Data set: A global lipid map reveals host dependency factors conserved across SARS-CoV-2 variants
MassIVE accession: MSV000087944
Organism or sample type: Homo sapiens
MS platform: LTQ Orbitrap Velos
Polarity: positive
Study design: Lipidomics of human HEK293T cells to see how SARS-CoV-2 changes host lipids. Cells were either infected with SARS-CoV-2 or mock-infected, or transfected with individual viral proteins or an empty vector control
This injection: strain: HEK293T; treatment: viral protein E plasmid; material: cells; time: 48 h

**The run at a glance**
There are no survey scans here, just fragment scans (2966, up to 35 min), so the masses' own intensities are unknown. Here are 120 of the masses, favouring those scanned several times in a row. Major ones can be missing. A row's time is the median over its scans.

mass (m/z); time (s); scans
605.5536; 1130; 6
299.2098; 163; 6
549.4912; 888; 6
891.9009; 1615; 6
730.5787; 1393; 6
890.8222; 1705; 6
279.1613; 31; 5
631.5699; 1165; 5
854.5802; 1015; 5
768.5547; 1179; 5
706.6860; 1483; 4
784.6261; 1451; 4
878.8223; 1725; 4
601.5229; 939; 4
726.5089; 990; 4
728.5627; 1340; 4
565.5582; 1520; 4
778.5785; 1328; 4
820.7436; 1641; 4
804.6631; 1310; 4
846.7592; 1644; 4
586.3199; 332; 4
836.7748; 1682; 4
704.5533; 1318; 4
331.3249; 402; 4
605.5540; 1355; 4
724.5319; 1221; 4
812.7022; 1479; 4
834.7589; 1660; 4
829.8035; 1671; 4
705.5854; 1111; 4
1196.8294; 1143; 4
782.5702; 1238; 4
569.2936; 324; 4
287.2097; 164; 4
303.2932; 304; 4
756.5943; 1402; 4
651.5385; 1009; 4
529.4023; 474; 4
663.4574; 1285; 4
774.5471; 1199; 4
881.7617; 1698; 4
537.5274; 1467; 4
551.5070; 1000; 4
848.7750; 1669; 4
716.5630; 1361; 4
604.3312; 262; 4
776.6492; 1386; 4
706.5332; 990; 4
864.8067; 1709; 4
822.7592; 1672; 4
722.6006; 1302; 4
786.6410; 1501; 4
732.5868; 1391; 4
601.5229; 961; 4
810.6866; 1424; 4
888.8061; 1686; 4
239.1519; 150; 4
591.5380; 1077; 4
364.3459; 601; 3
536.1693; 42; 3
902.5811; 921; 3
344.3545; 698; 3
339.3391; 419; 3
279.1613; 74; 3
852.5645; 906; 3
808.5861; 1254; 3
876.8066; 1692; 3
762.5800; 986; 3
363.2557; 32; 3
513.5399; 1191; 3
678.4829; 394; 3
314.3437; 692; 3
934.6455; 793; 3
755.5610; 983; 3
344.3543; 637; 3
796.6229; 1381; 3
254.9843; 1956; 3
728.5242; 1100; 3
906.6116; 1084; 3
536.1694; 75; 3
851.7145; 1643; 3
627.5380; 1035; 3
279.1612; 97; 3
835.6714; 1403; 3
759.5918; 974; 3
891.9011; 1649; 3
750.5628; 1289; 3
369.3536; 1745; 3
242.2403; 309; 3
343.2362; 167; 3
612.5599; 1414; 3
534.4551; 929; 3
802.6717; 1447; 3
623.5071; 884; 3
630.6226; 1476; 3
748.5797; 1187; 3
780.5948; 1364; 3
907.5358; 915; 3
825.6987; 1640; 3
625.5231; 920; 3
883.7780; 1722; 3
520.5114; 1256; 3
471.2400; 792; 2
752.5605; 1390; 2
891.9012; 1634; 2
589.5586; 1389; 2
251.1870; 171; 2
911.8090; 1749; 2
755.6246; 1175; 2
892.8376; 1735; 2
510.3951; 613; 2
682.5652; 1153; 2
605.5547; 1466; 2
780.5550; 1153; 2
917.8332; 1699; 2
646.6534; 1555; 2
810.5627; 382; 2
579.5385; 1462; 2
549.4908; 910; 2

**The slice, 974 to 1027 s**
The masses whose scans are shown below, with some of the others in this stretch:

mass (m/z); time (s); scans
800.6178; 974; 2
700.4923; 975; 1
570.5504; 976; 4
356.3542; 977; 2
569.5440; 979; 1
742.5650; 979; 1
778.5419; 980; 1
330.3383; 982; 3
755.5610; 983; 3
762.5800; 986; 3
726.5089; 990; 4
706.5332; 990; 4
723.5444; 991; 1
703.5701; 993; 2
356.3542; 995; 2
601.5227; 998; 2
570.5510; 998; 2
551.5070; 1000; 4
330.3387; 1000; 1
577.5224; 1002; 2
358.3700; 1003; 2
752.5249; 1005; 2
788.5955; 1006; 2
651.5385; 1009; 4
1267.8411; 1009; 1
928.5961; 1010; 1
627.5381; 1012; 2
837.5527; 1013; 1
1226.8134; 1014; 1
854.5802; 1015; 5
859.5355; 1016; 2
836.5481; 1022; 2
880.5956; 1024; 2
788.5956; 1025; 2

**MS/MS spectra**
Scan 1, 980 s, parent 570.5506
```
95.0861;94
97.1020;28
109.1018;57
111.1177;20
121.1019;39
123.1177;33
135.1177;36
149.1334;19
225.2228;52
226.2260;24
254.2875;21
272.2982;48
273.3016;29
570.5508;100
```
Small ions: 149.1334 C11H17+, 135.1177 C10H15+, 123.1177 C9H15+, 121.1019 C9H13+, 111.1177 C8H15+, 109.1018 C8H13+, 97.1020 C7H13+, 95.0861 C7H11+.

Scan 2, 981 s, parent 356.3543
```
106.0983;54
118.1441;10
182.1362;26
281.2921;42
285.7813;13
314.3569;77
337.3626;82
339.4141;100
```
Ion formula probably C22H46NO2+.

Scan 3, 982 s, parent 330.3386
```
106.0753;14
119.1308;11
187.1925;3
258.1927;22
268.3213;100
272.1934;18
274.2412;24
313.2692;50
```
Ion formula probably C20H44NO2+. Much of the strong signal is not assigned to this ion.

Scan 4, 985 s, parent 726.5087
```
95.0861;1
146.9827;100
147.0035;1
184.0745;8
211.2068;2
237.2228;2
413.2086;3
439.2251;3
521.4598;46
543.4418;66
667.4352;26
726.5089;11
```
C38H74NNaO8P+; most likely C38H74NO8P as [M+Na]+. No structure assigned. Confidence 0.87. Likely class: Glycerophospholipids.
Fragment ions: 146.9827: C2H5NaO4P+; 521.4598: C33H61O4+; 543.4418: C33H60NaO4+; 667.4352: C35H65NaO8P+ (C3H9N lost); 726.5089: C38H74NNaO8P+ (precursor)

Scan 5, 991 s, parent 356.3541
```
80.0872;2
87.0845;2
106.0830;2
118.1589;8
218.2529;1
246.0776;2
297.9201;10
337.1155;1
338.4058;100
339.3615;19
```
The ion is C22H46NO2+. A better scan would help confirm this. Much of the strong signal is not assigned to this ion.

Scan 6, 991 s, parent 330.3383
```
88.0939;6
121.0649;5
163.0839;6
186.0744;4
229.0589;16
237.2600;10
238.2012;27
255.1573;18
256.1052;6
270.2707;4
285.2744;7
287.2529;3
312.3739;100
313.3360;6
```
Ion formula probably C20H44NO2+. Much of the strong signal is not assigned to this ion.

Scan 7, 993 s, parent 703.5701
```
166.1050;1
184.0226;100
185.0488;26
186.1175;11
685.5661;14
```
Ion formula probably C47H75O4+. A better scan would help confirm this. Much of the strong signal is not assigned to this ion.

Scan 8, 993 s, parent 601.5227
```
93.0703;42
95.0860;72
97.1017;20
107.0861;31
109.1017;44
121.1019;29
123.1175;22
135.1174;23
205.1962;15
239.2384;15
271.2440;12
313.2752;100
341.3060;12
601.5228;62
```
Ion formula probably C39H69O4+.
Fragment ions: 93.0703: C7H9+; 95.0860: C7H11+; 97.1017: C7H13+; 107.0861: C8H11+; 109.1017: C8H13+; 121.1019: C9H13+; 123.1175: C9H15+; 135.1174: C10H15+; 205.1962: C15H25+; 239.2384: C16H31O+; 271.2440: C20H31+; 313.2752: C19H37O3+; 341.3060: C21H41O3+; 601.5228: C39H69O4+ (precursor)

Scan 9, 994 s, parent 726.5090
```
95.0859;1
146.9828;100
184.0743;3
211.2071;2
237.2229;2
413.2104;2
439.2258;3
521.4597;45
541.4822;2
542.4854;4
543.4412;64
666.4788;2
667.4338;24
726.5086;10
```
C38H74NNaO8P+; most likely C38H74NO8P as [M+Na]+. No structure assigned. Confidence 0.87. Likely class: Glycerophospholipids.
Fragment ions: 146.9828: C2H5NaO4P+; 521.4597: C33H61O4+; 543.4412: C33H60NaO4+; 667.4338: C35H65NaO8P+ (C3H9N lost); 726.5086: C38H74NNaO8P+ (precursor)

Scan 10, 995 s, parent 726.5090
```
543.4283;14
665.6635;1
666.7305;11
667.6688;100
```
Ion formula probably C38H74NNaO8P+. A better scan would help confirm this. Much of the strong signal is not assigned to this ion.

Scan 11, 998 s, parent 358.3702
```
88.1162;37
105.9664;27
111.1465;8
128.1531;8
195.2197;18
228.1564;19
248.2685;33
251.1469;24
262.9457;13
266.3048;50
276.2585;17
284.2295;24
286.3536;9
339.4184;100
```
Ion formula probably C22H48NO2+.

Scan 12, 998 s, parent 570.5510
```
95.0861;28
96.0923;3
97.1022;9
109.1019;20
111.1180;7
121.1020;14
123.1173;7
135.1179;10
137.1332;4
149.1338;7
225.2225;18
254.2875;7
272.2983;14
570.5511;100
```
Ion formula probably C35H72NO4+. A better scan would help confirm this. Confidence 0.63.
Fragment ions: 95.0861: C7H11+; 97.1022: C7H13+; 109.1019: C8H13+; 111.1180: C8H15+; 121.1020: C9H13+; 123.1173: C9H15+; 135.1179: C10H15+; 137.1332: C10H17+; 149.1338: C11H17+; 225.2225: C15H29O+; 570.5511: C35H72NO4+ (precursor)

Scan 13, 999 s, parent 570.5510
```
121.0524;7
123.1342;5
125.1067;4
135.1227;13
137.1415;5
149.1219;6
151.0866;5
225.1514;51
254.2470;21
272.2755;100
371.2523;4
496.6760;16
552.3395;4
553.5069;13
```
Ion formula probably C35H72NO4+. A better scan would help confirm this. Much of the strong signal is not assigned to this ion.

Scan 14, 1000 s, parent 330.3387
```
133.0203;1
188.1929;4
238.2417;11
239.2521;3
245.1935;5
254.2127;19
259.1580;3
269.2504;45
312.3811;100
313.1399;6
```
Ion formula probably C20H44NO2+. Much of the strong signal is not assigned to this ion.

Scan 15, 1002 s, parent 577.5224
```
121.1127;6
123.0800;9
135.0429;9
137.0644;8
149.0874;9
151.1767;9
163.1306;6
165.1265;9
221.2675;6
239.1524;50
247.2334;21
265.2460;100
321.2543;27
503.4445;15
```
The ion is C37H69O4+. A better scan would help confirm this. Much of the strong signal is not assigned to this ion.

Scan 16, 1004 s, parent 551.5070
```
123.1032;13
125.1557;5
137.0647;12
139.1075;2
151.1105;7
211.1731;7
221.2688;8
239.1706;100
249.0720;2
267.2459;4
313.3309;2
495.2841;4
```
The ion is C35H67O4+. A better scan would help confirm this. Much of the strong signal is not assigned to this ion.

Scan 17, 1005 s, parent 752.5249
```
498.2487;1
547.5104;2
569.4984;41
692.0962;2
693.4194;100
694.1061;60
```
The ion is C40H76NNaO8P+. A better scan would help confirm this. Much of the strong signal is not assigned to this ion.

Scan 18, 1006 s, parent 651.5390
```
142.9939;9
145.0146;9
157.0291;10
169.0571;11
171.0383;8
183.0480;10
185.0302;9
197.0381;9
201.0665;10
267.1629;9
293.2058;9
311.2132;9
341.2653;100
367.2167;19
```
Ion formula probably C43H71O4+. A better scan would help confirm this.

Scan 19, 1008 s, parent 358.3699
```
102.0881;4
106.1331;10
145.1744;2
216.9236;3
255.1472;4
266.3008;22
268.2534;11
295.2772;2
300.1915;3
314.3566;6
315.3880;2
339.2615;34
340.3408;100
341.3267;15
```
Ion formula probably C22H48NO2+. Much of the strong signal is not assigned to this ion.

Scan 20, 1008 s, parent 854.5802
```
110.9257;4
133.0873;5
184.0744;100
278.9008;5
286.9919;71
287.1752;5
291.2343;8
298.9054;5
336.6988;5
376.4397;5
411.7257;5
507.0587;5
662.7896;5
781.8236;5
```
Ion formula probably C43H85NO13P+. Confidence 0.51.
Fragment ions: 133.0873: C6H13O3+; 184.0744: C5H15NO4P+; 291.2343: C19H31O2+

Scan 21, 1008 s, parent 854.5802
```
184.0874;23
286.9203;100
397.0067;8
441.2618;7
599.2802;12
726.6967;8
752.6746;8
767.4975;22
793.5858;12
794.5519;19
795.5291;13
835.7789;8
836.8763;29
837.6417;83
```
Ion formula probably C43H85NO13P+. A better scan would help confirm this. Much of the strong signal is not assigned to this ion.

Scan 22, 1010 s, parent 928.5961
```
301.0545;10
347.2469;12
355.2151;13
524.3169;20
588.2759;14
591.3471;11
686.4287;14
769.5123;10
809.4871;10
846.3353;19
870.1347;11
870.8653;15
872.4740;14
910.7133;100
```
Ion formula probably C49H87NO13P+.

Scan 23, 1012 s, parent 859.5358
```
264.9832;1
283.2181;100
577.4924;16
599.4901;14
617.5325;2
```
Ion formula probably C43H81NaO13P+. A better scan would help confirm this. Confidence 0.72.

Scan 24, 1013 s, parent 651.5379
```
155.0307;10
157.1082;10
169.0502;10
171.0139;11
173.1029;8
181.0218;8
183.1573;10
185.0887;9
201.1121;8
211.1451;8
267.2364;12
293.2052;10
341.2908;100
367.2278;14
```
Ion formula probably C43H71O4+. Much of the strong signal is not assigned to this ion.

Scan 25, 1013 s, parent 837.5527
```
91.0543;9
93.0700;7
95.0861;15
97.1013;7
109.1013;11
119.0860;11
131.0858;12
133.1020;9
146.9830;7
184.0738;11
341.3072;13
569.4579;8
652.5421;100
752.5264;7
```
The ion is C46H79NO10P+. The selected precursor is its M+1 isotope peak.

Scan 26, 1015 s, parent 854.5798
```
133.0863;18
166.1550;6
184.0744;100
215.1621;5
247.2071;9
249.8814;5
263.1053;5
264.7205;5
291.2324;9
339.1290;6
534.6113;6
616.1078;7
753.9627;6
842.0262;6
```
Ion formula probably C43H85NO13P+. Confidence 0.51.
Fragment ions: 133.0863: C6H13O3+; 184.0744: C5H15NO4P+; 247.2071: C17H27O+; 263.1053: C11H20O5P+

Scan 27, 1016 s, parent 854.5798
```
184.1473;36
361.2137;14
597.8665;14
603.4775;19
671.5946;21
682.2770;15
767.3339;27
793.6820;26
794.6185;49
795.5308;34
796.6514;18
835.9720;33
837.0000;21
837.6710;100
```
Ion formula probably C43H85NO13P+. Much of the strong signal is not assigned to this ion.

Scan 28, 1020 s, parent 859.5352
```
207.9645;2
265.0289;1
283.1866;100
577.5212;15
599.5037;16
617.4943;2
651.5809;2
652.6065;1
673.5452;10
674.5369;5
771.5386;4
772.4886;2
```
Ion formula probably C43H81NaO13P+. A better scan would help confirm this.

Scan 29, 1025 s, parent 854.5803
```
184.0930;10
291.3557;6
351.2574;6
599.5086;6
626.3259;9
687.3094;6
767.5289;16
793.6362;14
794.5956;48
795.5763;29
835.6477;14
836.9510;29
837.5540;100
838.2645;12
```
Ion formula probably C43H85NO13P+. A better scan would help confirm this. Confidence 0.73.
Fragment ions: 837.5540: C43H82O13P+ (NH3 lost)

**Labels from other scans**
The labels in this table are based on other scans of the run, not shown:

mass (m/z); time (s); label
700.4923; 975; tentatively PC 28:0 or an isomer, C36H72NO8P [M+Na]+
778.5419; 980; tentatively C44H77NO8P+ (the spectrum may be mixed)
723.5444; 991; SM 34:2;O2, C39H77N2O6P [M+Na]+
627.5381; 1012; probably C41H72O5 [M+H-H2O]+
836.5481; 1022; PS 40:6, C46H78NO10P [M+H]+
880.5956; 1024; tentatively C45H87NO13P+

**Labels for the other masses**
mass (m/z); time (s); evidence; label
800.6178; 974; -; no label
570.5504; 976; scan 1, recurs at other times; no label (perhaps background, or a peak's tail)
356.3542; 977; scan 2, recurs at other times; tentatively C22H46NO2+ (perhaps background, or a peak's tail)
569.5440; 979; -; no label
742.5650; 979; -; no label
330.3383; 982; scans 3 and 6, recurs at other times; tentatively C20H44NO2+ (the spectrum may be mixed) (perhaps background, or a peak's tail)
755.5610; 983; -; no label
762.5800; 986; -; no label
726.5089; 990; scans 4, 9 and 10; probably C38H74NO8P [M+Na]+
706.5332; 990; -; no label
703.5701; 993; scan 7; tentatively C47H75O4+ (the spectrum may be mixed)
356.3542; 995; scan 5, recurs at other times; probably C22H46NO2+ (the spectrum may be mixed) (perhaps background, or a peak's tail)
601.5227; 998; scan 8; tentatively C39H69O4+
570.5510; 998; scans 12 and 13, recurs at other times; tentatively C35H72NO4+ (perhaps background, or a peak's tail)
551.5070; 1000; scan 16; probably C35H67O4+ (the spectrum may be mixed)
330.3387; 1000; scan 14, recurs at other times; tentatively C20H44NO2+ (the spectrum may be mixed) (perhaps background, or a peak's tail)
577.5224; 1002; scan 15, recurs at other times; probably C37H69O4+ (the spectrum may be mixed) (perhaps background, or a peak's tail)
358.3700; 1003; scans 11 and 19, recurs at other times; tentatively C22H48NO2+ (perhaps background, or a peak's tail)
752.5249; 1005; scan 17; probably C40H76NNaO8P+ (the spectrum may be mixed)
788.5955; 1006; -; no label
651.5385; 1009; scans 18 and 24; tentatively C43H71O4+
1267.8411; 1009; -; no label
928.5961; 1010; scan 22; tentatively C49H87NO13P+
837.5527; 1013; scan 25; perhaps an isotope peak of C46H79NO10P+
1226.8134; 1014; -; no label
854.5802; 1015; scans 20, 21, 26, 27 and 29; tentatively C43H85NO13P+
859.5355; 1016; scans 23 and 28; tentatively C43H81NaO13P+
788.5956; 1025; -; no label